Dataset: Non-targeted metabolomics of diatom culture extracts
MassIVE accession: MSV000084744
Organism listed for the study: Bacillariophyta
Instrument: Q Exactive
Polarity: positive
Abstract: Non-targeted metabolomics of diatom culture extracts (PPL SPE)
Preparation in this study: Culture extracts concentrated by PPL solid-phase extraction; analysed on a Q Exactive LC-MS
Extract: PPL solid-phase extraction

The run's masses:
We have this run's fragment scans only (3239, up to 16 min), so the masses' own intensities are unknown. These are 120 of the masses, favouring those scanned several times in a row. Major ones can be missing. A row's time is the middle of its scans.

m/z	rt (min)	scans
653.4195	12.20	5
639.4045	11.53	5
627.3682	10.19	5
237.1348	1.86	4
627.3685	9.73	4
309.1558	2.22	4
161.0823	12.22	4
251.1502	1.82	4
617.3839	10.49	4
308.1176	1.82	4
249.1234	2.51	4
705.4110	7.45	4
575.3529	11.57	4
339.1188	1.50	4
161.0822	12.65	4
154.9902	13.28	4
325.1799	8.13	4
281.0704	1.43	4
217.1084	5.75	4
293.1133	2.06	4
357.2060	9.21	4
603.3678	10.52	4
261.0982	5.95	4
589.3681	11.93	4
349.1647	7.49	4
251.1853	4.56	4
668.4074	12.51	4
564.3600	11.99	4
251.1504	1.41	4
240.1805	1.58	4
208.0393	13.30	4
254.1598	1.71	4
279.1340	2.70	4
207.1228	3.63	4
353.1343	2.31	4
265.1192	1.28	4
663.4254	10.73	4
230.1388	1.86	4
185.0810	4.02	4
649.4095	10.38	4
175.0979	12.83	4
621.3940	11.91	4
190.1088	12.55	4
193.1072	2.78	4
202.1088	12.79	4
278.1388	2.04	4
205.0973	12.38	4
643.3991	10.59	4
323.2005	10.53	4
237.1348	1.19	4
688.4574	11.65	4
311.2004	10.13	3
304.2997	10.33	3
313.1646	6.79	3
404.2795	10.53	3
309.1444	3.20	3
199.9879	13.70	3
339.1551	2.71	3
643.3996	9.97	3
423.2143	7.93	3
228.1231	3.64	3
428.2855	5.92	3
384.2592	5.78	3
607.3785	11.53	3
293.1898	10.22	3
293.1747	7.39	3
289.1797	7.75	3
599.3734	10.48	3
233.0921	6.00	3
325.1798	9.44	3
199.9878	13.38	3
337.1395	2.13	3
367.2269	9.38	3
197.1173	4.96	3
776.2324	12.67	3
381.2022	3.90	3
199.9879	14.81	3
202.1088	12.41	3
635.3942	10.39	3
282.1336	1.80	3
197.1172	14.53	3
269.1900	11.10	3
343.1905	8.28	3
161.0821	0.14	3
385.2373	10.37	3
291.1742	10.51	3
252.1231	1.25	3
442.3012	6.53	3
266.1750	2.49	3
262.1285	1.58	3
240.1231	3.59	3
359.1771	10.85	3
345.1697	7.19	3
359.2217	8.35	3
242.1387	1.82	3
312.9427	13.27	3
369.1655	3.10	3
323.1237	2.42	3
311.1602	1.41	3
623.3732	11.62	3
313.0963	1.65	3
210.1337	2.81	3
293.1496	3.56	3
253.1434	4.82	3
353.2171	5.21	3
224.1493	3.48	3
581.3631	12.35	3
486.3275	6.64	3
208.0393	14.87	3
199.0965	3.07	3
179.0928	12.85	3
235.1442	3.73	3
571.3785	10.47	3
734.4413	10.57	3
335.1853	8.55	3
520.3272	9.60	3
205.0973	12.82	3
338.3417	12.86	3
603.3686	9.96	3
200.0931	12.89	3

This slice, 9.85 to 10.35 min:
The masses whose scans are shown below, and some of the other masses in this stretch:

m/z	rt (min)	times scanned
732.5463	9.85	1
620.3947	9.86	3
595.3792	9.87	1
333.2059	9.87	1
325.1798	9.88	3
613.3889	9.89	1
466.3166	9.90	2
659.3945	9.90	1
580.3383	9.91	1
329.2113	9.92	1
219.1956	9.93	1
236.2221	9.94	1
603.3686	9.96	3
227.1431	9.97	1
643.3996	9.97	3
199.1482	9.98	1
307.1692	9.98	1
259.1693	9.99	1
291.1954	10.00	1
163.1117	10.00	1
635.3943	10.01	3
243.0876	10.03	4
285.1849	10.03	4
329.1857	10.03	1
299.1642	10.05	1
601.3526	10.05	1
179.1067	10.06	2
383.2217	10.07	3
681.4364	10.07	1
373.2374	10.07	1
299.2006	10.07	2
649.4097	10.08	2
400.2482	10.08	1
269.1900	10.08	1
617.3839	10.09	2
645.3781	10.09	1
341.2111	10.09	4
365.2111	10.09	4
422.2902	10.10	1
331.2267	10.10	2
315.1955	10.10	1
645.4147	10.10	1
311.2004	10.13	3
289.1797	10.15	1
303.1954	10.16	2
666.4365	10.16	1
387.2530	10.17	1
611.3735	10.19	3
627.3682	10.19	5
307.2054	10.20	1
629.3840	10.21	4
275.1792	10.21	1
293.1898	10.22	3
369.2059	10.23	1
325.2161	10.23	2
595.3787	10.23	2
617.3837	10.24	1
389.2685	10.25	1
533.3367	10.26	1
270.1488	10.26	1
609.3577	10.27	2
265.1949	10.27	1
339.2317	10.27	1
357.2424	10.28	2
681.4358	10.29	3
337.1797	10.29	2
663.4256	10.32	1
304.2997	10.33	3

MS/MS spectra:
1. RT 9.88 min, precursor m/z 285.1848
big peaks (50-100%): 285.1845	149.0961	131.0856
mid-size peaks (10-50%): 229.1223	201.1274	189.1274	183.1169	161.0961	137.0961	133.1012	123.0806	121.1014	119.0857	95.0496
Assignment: Ion formula C19H25O2+; adduct and structure open. (p = 1.00).
Fragment ions:
95.0496 = C6H7O+
119.0857 = C9H11+
131.0856 = C10H11+
137.0961 = C9H13O+
161.0961 = C11H13O+
183.1169 = C14H15+
189.1274 = C13H17O+
201.1274 = C14H17O+
229.1223 = C15H17O2+
285.1845 = C19H25O2+ (precursor)

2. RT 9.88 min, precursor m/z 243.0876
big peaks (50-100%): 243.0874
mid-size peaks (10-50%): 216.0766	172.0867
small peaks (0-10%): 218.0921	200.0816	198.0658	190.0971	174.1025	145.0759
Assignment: Level 2: lumichrome | C12H10N4O2 | [M+H]+ | Cc1cc2nc3nc(O)nc(O)c3nc2cc1C.
Fragment ions:
172.0867 = C10H10N3+
198.0658 = C11H8N3O+
200.0816 = C11H10N3O+
216.0766 = C11H10N3O2+
243.0874 = C12H11N4O2+ (precursor)

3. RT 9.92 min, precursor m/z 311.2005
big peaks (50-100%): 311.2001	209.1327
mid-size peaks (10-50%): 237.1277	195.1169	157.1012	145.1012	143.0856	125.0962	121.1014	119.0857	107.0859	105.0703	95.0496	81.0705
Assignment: Ion formula C21H27O2+; adduct and structure open. (p = 1.00).
Fragment ions:
81.0705 = C6H9+
95.0496 = C6H7O+
105.0703 = C8H9+
107.0859 = C8H11+
119.0857 = C9H11+
125.0962 = C8H13O+
143.0856 = C11H11+
157.1012 = C12H13+
195.1169 = C15H15+
209.1327 = C16H17+
237.1277 = C17H17O+
311.2001 = C21H27O2+ (precursor)

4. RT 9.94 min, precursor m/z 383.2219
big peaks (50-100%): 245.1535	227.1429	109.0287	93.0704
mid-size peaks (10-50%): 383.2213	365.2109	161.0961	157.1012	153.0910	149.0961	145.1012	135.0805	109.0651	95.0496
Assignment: Ion formula C24H31O4+; adduct and structure open. (p = 1.00).
Fragment ions:
93.0704 = C7H9+
95.0496 = C6H7O+
109.0287 = C6H5O2+
109.0651 = C7H9O+
153.0910 = C9H13O2+
157.1012 = C12H13+
161.0961 = C11H13O+
227.1429 = C16H19O+
245.1535 = C16H21O2+
365.2109 = C24H29O3+
383.2213 = C24H31O4+ (precursor)

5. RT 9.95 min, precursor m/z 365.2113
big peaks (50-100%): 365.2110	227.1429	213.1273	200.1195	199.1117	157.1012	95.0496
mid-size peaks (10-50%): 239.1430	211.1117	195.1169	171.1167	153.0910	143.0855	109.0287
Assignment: Ion formula C24H29O3+; adduct and structure open. (p = 1.00).
Fragment ions:
95.0496 = C6H7O+
109.0287 = C6H5O2+
143.0855 = C11H11+
153.0910 = C9H13O2+
157.1012 = C12H13+
171.1167 = C13H15+
195.1169 = C15H15+
199.1117 = C14H15O+
200.1195 = C14H16O+•
211.1117 = C15H15O+
213.1273 = C15H17O+
227.1429 = C16H19O+
239.1430 = C17H19O+
365.2110 = C24H29O3+ (precursor)

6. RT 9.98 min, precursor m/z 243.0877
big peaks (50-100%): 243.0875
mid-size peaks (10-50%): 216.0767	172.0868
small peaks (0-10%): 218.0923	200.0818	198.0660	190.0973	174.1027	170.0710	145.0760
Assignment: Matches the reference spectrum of lumichrome. Formula C12H10N4O2, ion [M+H]+, structure Cc1cc2nc3nc(O)nc(O)c3nc2cc1C.
Fragment ions:
172.0868 = C10H10N3+
198.0660 = C11H8N3O+
200.0818 = C11H10N3O+
216.0767 = C11H10N3O2+
243.0875 = C12H11N4O2+ (precursor)

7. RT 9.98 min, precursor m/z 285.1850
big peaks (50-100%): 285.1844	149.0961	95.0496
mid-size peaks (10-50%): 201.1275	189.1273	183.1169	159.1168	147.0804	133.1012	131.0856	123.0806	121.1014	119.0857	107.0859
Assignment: Ion formula C19H25O2+; adduct and structure open. (p = 1.00).
Fragment ions:
95.0496 = C6H7O+
107.0859 = C8H11+
119.0857 = C9H11+
131.0856 = C10H11+
147.0804 = C10H11O+
159.1168 = C12H15+
183.1169 = C14H15+
189.1273 = C13H17O+
201.1275 = C14H17O+
285.1844 = C19H25O2+ (precursor)

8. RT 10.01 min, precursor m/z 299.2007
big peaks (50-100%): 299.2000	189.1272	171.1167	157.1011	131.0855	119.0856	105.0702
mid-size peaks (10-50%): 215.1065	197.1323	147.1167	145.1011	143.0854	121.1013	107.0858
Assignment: Ion formula C20H27O2+; adduct and structure open. (p = 1.00).
Fragment ions:
105.0702 = C8H9+
107.0858 = C8H11+
119.0856 = C9H11+
131.0855 = C10H11+
143.0854 = C11H11+
147.1167 = C11H15+
157.1011 = C12H13+
171.1167 = C13H15+
189.1272 = C13H17O+
197.1323 = C15H17+
215.1065 = C14H15O2+
299.2000 = C20H27O2+ (precursor)

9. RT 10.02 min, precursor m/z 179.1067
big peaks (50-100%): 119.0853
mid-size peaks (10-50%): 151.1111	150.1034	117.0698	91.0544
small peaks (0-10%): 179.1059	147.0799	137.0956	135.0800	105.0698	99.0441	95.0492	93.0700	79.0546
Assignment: Ion formula C11H15O2+; adduct and structure open. (p = 1.00).
Fragment ions:
79.0546 = C6H7+
91.0544 = C7H7+
93.0700 = C7H9+
95.0492 = C6H7O+
99.0441 = C5H7O2+
105.0698 = C8H9+
117.0698 = C9H9+
119.0853 = C9H11+
137.0956 = C9H13O+
147.0799 = C10H11O+
150.1034 = C10H14O+•
151.1111 = C10H15O+
179.1059 = C11H15O2+ (precursor)

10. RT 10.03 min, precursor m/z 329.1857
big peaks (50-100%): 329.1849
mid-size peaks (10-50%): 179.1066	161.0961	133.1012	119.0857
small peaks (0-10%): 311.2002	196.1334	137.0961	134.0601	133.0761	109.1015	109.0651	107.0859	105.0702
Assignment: Formula candidates: C19H25N2O3+ 0.59. If right, neutral C19H24N2O3, [M+H]+. Under C19H25N2O3+: peaks explained: 196.1334 C11H18NO2+, 179.1066 C11H15O2+, 161.0961 C11H13O+, 137.0961 C9H13O+, 134.0601 C8H8NO+, 133.0761 C8H9N2+, 119.0857 C9H11+, 109.1015 C8H13+, 109.0651 C7H9O+, 107.0859 C8H11+, 105.0702 C8H9+. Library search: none.

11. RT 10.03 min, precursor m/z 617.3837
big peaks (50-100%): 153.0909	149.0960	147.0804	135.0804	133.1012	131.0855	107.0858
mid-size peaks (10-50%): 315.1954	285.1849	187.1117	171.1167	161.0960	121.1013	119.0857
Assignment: Formula candidates: C39H53O6+ 0.80. If right, neutral C39H52O6, [M+H]+. Under C39H53O6+: fragments: 315.1954 C20H27O3+, 285.1849 C19H25O2+, 187.1117 C13H15O+, 171.1167 C13H15+, 161.0960 C11H13O+, 153.0909 C9H13O2+, 147.0804 C10H11O+, 131.0855 C10H11+, 119.0857 C9H11+, 107.0858 C8H11+. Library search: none.

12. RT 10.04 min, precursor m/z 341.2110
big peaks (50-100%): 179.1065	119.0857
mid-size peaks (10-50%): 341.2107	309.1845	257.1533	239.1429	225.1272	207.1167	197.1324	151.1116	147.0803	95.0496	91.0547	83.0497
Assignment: Ion formula C22H29O3+; adduct and structure open. (p = 1.00).
Fragment ions:
83.0497 = C5H7O+
91.0547 = C7H7+
95.0496 = C6H7O+
119.0857 = C9H11+
147.0803 = C10H11O+
151.1116 = C10H15O+
179.1065 = C11H15O2+
197.1324 = C15H17+
207.1167 = C16H15+
225.1272 = C16H17O+
239.1429 = C17H19O+
257.1533 = C17H21O2+
309.1845 = C21H25O2+
341.2107 = C22H29O3+ (precursor)

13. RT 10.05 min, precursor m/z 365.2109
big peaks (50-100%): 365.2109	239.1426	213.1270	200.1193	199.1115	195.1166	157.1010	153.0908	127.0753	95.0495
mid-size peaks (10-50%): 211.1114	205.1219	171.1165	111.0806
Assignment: Ion formula C24H29O3+; adduct and structure open. (p = 1.00).
Fragment ions:
95.0495 = C6H7O+
111.0806 = C7H11O+
127.0753 = C7H11O2+
153.0908 = C9H13O2+
157.1010 = C12H13+
171.1165 = C13H15+
195.1166 = C15H15+
199.1115 = C14H15O+
200.1193 = C14H16O+•
205.1219 = C13H17O2+
211.1114 = C15H15O+
213.1270 = C15H17O+
239.1426 = C17H19O+
365.2109 = C24H29O3+ (precursor)

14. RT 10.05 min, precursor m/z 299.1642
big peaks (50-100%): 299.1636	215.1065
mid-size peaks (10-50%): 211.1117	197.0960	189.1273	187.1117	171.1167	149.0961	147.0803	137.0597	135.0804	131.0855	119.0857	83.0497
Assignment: Ion formula C19H23O3+; adduct and structure open. (p = 1.00).
Fragment ions:
83.0497 = C5H7O+
119.0857 = C9H11+
131.0855 = C10H11+
137.0597 = C8H9O2+
147.0803 = C10H11O+
171.1167 = C13H15+
187.1117 = C13H15O+
189.1273 = C13H17O+
197.0960 = C14H13O+
211.1117 = C15H15O+
215.1065 = C14H15O2+
299.1636 = C19H23O3+ (precursor)

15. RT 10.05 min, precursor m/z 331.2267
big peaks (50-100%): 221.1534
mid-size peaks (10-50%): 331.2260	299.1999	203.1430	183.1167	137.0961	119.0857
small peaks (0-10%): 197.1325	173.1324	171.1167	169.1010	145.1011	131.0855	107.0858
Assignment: Ion formula C21H31O3+; adduct and structure open. (p = 1.00).
Fragment ions:
107.0858 = C8H11+
119.0857 = C9H11+
131.0855 = C10H11+
137.0961 = C9H13O+
169.1010 = C13H13+
171.1167 = C13H15+
173.1324 = C13H17+
183.1167 = C14H15+
197.1325 = C15H17+
203.1430 = C14H19O+
221.1534 = C14H21O2+
299.1999 = C20H27O2+
331.2260 = C21H31O3+ (precursor)

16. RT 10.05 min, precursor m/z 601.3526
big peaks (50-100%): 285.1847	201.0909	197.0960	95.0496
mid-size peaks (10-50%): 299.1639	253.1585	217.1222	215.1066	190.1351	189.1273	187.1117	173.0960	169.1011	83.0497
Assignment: Ion formula probably C38H49O6+. (p = 0.56).
Fragment ions:
83.0497 = C5H7O+
95.0496 = C6H7O+
169.1011 = C13H13+
173.0960 = C12H13O+
187.1117 = C13H15O+
189.1273 = C13H17O+
190.1351 = C13H18O+•
197.0960 = C14H13O+
201.0909 = C13H13O2+
215.1066 = C14H15O2+
217.1222 = C14H17O2+
253.1585 = C18H21O+
285.1847 = C19H25O2+
299.1639 = C19H23O3+

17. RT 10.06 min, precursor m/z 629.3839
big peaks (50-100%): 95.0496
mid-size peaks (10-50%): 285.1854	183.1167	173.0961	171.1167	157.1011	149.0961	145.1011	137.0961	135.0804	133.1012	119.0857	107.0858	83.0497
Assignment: Ion formula C40H53O6+; adduct and structure open. (p = 0.97).
Fragment ions:
83.0497 = C5H7O+
95.0496 = C6H7O+
107.0858 = C8H11+
119.0857 = C9H11+
137.0961 = C9H13O+
157.1011 = C12H13+
171.1167 = C13H15+
173.0961 = C12H13O+
183.1167 = C14H15+
285.1854 = C19H25O2+

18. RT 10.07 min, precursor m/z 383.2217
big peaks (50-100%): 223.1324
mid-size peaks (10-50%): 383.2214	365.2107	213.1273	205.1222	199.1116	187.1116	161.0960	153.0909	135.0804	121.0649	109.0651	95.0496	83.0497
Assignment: Ion formula C24H31O4+; adduct and structure open. (p = 1.00).
Fragment ions:
83.0497 = C5H7O+
95.0496 = C6H7O+
109.0651 = C7H9O+
121.0649 = C8H9O+
153.0909 = C9H13O2+
161.0960 = C11H13O+
187.1116 = C13H15O+
199.1116 = C14H15O+
205.1222 = C13H17O2+
213.1273 = C15H17O+
223.1324 = C13H19O3+
365.2107 = C24H29O3+
383.2214 = C24H31O4+ (precursor)

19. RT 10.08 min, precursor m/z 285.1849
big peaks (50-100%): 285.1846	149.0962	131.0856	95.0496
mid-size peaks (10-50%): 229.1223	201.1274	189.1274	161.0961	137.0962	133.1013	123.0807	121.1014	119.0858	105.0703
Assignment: Ion formula C19H25O2+; adduct and structure open. (p = 1.00).
Fragment ions:
95.0496 = C6H7O+
105.0703 = C8H9+
119.0858 = C9H11+
131.0856 = C10H11+
137.0962 = C9H13O+
161.0961 = C11H13O+
189.1274 = C13H17O+
201.1274 = C14H17O+
229.1223 = C15H17O2+
285.1846 = C19H25O2+ (precursor)

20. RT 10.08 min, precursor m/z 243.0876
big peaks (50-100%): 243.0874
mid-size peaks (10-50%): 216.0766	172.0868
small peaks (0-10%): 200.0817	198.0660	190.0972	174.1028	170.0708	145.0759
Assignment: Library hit: lumichrome; C12H10N4O2; [M+H]+; Cc1cc2nc3nc(O)nc(O)c3nc2cc1C. Belongs to Organoheterocyclic compounds / Pteridines and derivatives.
Fragment ions:
172.0868 = C10H10N3+
198.0660 = C11H8N3O+
200.0817 = C11H10N3O+
216.0766 = C11H10N3O2+
243.0874 = C12H11N4O2+ (precursor)

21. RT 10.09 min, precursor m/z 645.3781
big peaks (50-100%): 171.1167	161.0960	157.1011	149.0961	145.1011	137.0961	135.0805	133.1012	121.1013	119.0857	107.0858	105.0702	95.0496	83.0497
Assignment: Ion formula probably C40H53O7+. (p = 0.53).
Fragment ions:
83.0497 = C5H7O+
95.0496 = C6H7O+
105.0702 = C8H9+
107.0858 = C8H11+
119.0857 = C9H11+
137.0961 = C9H13O+
157.1011 = C12H13+
161.0960 = C11H13O+
171.1167 = C13H15+

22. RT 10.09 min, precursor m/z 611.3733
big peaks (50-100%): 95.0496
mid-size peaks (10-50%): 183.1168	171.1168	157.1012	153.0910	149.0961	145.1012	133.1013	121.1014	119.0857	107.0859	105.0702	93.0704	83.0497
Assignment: Ion formula C40H51O5+; adduct and structure open. Another ion of the same compound would help confirm this. (p = 0.95).
Fragment ions:
83.0497 = C5H7O+
93.0704 = C7H9+
95.0496 = C6H7O+
105.0702 = C8H9+
107.0859 = C8H11+
119.0857 = C9H11+
153.0910 = C9H13O2+
157.1012 = C12H13+
171.1168 = C13H15+
183.1168 = C14H15+

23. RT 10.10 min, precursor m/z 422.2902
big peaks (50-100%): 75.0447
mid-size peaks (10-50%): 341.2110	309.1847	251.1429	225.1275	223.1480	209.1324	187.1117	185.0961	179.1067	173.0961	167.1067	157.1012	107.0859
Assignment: C24H40NO5+; most likely C24H36O5 as [M+NH4]+. No structure assigned. (p = 0.84).
Fragment ions:
75.0447 = C3H7O2+
107.0859 = C8H11+
157.1012 = C12H13+
167.1067 = C10H15O2+
173.0961 = C12H13O+
179.1067 = C11H15O2+
185.0961 = C13H13O+
187.1117 = C13H15O+
209.1324 = C16H17+
223.1480 = C17H19+
225.1275 = C16H17O+
309.1847 = C21H25O2+
341.2110 = C22H29O3+

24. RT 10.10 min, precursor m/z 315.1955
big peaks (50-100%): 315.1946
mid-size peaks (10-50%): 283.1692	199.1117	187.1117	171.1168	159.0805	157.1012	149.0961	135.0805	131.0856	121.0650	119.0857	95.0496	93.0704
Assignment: Ion formula C20H27O3+; adduct and structure open. (p = 0.99).
Fragment ions:
93.0704 = C7H9+
95.0496 = C6H7O+
119.0857 = C9H11+
121.0650 = C8H9O+
131.0856 = C10H11+
157.1012 = C12H13+
159.0805 = C11H11O+
171.1168 = C13H15+
187.1117 = C13H15O+
199.1117 = C14H15O+
283.1692 = C19H23O2+
315.1946 = C20H27O3+ (precursor)

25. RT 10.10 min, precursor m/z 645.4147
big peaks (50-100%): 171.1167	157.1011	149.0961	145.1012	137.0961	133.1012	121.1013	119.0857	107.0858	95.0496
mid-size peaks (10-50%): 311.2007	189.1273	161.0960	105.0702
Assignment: Ion formula probably C41H57O6+. (p = 0.82).
Fragment ions:
95.0496 = C6H7O+
105.0702 = C8H9+
107.0858 = C8H11+
119.0857 = C9H11+
137.0961 = C9H13O+
157.1011 = C12H13+
161.0960 = C11H13O+
171.1167 = C13H15+
189.1273 = C13H17O+
311.2007 = C21H27O2+

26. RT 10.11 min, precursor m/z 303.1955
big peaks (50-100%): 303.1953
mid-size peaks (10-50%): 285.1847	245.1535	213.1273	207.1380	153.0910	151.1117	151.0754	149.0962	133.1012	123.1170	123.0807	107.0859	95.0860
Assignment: C19H27O3+; most likely C19H26O3 as [M+H]+. No structure assigned. (p = 0.80).
Fragment ions:
95.0860 = C7H11+
107.0859 = C8H11+
123.1170 = C9H15+
151.0754 = C9H11O2+
151.1117 = C10H15O+
153.0910 = C9H13O2+
207.1380 = C13H19O2+
213.1273 = C15H17O+
245.1535 = C16H21O2+
285.1847 = C19H25O2+
303.1953 = C19H27O3+ (precursor)

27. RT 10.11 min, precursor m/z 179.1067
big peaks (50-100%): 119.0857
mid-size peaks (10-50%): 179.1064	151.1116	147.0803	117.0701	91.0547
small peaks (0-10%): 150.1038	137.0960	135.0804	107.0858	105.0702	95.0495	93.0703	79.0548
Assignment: Ion formula C11H15O2+; adduct and structure open. (p = 1.00).
Fragment ions:
79.0548 = C6H7+
91.0547 = C7H7+
93.0703 = C7H9+
95.0495 = C6H7O+
105.0702 = C8H9+
107.0858 = C8H11+
117.0701 = C9H9+
119.0857 = C9H11+
137.0960 = C9H13O+
147.0803 = C10H11O+
151.1116 = C10H15O+
179.1064 = C11H15O2+ (precursor)

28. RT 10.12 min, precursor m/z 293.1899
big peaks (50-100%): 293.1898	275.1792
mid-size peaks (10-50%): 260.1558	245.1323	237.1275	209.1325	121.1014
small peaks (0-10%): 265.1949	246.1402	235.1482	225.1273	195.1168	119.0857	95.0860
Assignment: Ion formula C21H25O+; adduct and structure open. (p = 0.91).
Fragment ions:
95.0860 = C7H11+
119.0857 = C9H11+
195.1168 = C15H15+
209.1325 = C16H17+
225.1273 = C16H17O+
235.1482 = C18H19+
237.1275 = C17H17O+
245.1323 = C19H17+
246.1402 = C19H18+•
260.1558 = C20H20+•
265.1949 = C20H25+
275.1792 = C21H23+
293.1898 = C21H25O+ (precursor)

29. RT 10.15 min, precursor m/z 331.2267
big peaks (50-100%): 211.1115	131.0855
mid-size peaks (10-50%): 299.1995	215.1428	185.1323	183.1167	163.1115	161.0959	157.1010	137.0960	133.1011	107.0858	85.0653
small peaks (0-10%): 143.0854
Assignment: C21H31O3+; most likely C21H30O3 as [M+H]+. No structure assigned. (p = 0.86).
Fragment ions:
85.0653 = C5H9O+
107.0858 = C8H11+
131.0855 = C10H11+
137.0960 = C9H13O+
143.0854 = C11H11+
157.1010 = C12H13+
161.0959 = C11H13O+
163.1115 = C11H15O+
183.1167 = C14H15+
185.1323 = C14H17+
215.1428 = C15H19O+

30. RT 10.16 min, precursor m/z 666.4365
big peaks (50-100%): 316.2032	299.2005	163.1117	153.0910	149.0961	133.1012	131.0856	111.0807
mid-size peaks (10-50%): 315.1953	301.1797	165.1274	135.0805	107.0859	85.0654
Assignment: Ion formula probably C40H60NO7+. Another ion of the same compound would help confirm this. (p = 0.71).
Fragment ions:
85.0654 = C5H9O+
107.0859 = C8H11+
111.0807 = C7H11O+
131.0856 = C10H11+
153.0910 = C9H13O2+
163.1117 = C11H15O+
165.1274 = C11H17O+
299.2005 = C20H27O2+
301.1797 = C19H25O3+
315.1953 = C20H27O3+
316.2032 = C20H28O3+•

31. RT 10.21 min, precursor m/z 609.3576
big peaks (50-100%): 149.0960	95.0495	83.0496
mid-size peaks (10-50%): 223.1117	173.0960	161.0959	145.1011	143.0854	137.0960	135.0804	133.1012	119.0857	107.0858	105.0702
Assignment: Small ions: 143.0854 C11H11+, 137.0960 C9H13O+, 119.0857 C9H11+, 107.0858 C8H11+, 105.0702 C8H9+, 95.0495 C6H7O+. No confident formula. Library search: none.

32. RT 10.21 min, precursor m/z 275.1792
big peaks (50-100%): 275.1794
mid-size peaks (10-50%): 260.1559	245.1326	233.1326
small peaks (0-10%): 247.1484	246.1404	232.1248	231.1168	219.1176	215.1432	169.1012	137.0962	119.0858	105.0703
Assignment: Ion formula probably C21H23+. Another ion of the same compound would help confirm this. (p = 0.83).
Fragment ions:
105.0703 = C8H9+
119.0858 = C9H11+
169.1012 = C13H13+
219.1176 = C17H15+
231.1168 = C18H15+
232.1248 = C18H16+•
233.1326 = C18H17+
245.1326 = C19H17+
246.1404 = C19H18+•
247.1484 = C19H19+
260.1559 = C20H20+•
275.1794 = C21H23+ (precursor)

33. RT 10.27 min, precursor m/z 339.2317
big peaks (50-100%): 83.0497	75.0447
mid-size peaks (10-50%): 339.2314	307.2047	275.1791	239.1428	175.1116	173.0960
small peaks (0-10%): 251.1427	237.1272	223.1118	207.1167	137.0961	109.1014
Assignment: Ion formula probably C23H31O2+. Another ion of the same compound would help confirm this. (p = 0.81).
Fragment ions:
75.0447 = C3H7O2+
83.0497 = C5H7O+
109.1014 = C8H13+
137.0961 = C9H13O+
173.0960 = C12H13O+
175.1116 = C12H15O+
207.1167 = C16H15+
223.1118 = C16H15O+
237.1272 = C17H17O+
239.1428 = C17H19O+
251.1427 = C18H19O+
275.1791 = C21H23+
339.2314 = C23H31O2+ (precursor)

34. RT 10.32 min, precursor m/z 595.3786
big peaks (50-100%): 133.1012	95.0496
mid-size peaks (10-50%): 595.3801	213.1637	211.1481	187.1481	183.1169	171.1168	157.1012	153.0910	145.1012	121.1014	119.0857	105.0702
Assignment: Ion formula probably C40H51O4+. (p = 0.88).
Fragment ions:
95.0496 = C6H7O+
105.0702 = C8H9+
119.0857 = C9H11+
153.0910 = C9H13O2+
157.1012 = C12H13+
171.1168 = C13H15+
183.1169 = C14H15+
187.1481 = C14H19+
211.1481 = C16H19+
213.1637 = C16H21+
595.3801 = C40H51O4+ (precursor)

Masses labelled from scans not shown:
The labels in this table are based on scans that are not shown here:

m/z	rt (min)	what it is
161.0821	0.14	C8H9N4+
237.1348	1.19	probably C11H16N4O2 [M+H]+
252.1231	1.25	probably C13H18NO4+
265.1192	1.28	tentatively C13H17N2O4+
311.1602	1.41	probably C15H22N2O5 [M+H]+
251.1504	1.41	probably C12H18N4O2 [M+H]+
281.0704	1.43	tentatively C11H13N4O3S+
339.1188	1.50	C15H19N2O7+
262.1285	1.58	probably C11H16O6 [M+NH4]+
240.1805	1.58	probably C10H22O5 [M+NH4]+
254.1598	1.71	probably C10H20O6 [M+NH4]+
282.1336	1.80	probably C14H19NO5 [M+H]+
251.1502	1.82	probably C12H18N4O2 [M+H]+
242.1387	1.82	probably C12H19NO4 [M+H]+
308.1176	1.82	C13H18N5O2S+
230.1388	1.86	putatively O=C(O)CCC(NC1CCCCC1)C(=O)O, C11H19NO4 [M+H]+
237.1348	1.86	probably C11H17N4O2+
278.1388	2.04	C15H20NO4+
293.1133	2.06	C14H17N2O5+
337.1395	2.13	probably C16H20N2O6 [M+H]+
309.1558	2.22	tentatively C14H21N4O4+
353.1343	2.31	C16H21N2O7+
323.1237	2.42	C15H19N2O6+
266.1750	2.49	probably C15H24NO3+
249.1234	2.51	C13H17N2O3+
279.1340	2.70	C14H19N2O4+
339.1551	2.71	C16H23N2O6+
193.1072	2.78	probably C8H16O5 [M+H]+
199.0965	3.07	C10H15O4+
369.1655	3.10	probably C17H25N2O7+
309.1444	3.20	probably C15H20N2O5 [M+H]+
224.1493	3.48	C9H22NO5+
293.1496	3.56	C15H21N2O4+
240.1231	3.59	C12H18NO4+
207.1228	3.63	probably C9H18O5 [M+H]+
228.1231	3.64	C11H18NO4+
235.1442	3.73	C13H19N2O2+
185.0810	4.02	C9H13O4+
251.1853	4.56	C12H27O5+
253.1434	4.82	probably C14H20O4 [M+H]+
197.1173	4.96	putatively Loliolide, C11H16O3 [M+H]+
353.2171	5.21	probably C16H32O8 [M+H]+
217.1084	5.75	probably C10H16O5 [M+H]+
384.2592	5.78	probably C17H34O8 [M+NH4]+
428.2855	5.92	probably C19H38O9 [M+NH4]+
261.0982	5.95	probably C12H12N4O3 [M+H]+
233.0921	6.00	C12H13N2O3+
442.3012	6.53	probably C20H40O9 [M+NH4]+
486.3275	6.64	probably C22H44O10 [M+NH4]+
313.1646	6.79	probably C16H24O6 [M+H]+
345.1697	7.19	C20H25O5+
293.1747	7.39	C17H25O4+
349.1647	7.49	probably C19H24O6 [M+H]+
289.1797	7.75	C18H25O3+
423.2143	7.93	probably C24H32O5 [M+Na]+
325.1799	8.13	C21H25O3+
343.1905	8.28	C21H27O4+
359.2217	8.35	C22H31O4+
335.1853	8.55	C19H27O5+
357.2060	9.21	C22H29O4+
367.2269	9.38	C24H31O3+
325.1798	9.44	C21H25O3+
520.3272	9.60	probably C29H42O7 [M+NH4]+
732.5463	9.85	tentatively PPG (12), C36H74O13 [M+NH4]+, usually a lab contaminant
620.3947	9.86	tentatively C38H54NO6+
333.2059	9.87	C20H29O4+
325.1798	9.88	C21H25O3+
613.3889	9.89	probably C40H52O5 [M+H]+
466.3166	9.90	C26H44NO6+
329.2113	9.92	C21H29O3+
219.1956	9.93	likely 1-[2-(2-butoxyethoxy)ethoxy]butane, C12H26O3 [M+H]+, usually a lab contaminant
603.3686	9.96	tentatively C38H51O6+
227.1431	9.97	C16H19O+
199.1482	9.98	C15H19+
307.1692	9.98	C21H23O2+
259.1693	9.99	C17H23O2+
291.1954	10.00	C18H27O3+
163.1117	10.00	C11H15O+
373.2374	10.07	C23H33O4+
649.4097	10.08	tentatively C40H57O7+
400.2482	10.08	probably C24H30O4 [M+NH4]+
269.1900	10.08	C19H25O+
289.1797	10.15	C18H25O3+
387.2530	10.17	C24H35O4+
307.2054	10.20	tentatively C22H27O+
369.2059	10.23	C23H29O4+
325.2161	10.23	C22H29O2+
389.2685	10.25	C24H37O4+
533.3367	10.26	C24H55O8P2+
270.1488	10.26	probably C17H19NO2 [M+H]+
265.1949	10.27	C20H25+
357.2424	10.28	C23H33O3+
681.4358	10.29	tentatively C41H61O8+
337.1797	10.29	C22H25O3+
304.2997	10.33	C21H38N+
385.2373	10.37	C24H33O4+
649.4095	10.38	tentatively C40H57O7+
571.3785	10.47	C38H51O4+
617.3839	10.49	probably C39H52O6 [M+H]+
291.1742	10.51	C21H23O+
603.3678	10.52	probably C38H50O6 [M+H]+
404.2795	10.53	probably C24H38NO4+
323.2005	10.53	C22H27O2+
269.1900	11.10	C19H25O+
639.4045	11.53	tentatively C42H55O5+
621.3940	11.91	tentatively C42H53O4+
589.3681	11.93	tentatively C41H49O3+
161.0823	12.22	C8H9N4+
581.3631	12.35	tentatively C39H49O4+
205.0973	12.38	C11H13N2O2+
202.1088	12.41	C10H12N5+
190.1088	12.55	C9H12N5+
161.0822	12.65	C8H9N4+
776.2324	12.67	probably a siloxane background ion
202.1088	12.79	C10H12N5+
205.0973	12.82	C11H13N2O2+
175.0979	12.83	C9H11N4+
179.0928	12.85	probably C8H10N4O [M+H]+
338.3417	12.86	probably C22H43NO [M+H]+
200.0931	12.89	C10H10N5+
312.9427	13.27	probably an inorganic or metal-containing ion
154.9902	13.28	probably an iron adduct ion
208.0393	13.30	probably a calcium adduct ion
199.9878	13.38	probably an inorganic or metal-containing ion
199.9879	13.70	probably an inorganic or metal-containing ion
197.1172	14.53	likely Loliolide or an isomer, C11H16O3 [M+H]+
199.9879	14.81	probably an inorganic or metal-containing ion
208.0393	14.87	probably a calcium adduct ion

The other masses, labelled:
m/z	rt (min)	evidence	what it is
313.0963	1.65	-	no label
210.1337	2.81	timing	probably [M+NH4]+ of the molecule that gives 193.1072 (C8H16O5)
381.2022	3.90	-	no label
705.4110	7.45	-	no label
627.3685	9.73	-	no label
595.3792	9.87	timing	probably [M+H-H2O]+ of the molecule that gives 613.3889 (C40H52O5)
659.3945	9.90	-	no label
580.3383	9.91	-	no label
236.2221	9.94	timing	probably [M+NH4]+ of the molecule that gives 219.1956 (likely 1-[2-(2-butoxyethoxy)ethoxy]butane), usually a lab contaminant
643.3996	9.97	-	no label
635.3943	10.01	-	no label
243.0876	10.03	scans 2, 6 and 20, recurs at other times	putatively lumichrome, C12H10N4O2 [M+H]+ (perhaps background, or a peak's tail)
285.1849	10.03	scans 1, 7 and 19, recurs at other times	C19H25O2+ (perhaps background, or a peak's tail)
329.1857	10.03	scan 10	no label
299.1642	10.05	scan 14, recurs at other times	C19H23O3+ (perhaps background, or a peak's tail)
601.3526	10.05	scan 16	tentatively C38H49O6+
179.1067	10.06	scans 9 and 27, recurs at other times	C11H15O2+ (perhaps background, or a peak's tail)
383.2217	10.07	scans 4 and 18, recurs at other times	C24H31O4+ (perhaps background, or a peak's tail)
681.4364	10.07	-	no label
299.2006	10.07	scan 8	C20H27O2+
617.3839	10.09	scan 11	no label
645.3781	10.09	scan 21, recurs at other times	tentatively C40H53O7+ (perhaps background, or a peak's tail)
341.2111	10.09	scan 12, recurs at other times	C22H29O3+ (perhaps background, or a peak's tail)
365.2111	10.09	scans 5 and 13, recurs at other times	C24H29O3+ (perhaps background, or a peak's tail)
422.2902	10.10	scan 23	probably C24H36O5 [M+NH4]+
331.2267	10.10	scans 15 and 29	probably C21H30O3 [M+H]+
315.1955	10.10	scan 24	C20H27O3+
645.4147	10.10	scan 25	tentatively C41H57O6+
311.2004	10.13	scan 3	C21H27O2+
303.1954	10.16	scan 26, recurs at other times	probably C19H26O3 [M+H]+ (perhaps background, or a peak's tail)
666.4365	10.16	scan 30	tentatively C40H60NO7+
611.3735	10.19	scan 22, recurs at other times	probably C40H51O5+ (perhaps background, or a peak's tail)
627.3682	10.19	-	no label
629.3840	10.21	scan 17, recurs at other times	C40H53O6+ (perhaps background, or a peak's tail)
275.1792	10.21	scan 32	tentatively C21H23+
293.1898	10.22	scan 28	C21H25O+
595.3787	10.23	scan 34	tentatively C40H51O4+
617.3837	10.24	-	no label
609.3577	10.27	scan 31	no label
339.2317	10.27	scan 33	tentatively C23H31O2+
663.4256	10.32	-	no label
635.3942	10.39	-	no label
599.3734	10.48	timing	probably [M+H-H2O]+ of the molecule that gives 617.3839 (C39H52O6)
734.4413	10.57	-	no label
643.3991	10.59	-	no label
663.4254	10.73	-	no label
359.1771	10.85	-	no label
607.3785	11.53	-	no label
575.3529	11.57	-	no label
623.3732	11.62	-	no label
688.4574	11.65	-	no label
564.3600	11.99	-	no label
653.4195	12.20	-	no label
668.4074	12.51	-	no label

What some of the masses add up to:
- At 2.78 min, 2 masses probably come from one molecule, C8H16O5: 193.1072 [M+H]+ and 210.1337 [M+NH4]+.
- At 9.89 min, 2 masses probably come from one molecule, C40H52O5: 613.3889 [M+H]+ and 595.3792 [M+H-H2O]+.
- At 9.93 min, 2 masses probably come from one molecule, likely 1-[2-(2-butoxyethoxy)ethoxy]butane (C12H26O3), usually a lab contaminant: 219.1956 [M+H]+ and 236.2221 [M+NH4]+.
- At 10.49 min, 2 masses probably come from one molecule, C39H52O6: 617.3839 [M+H]+ and 599.3734 [M+H-H2O]+.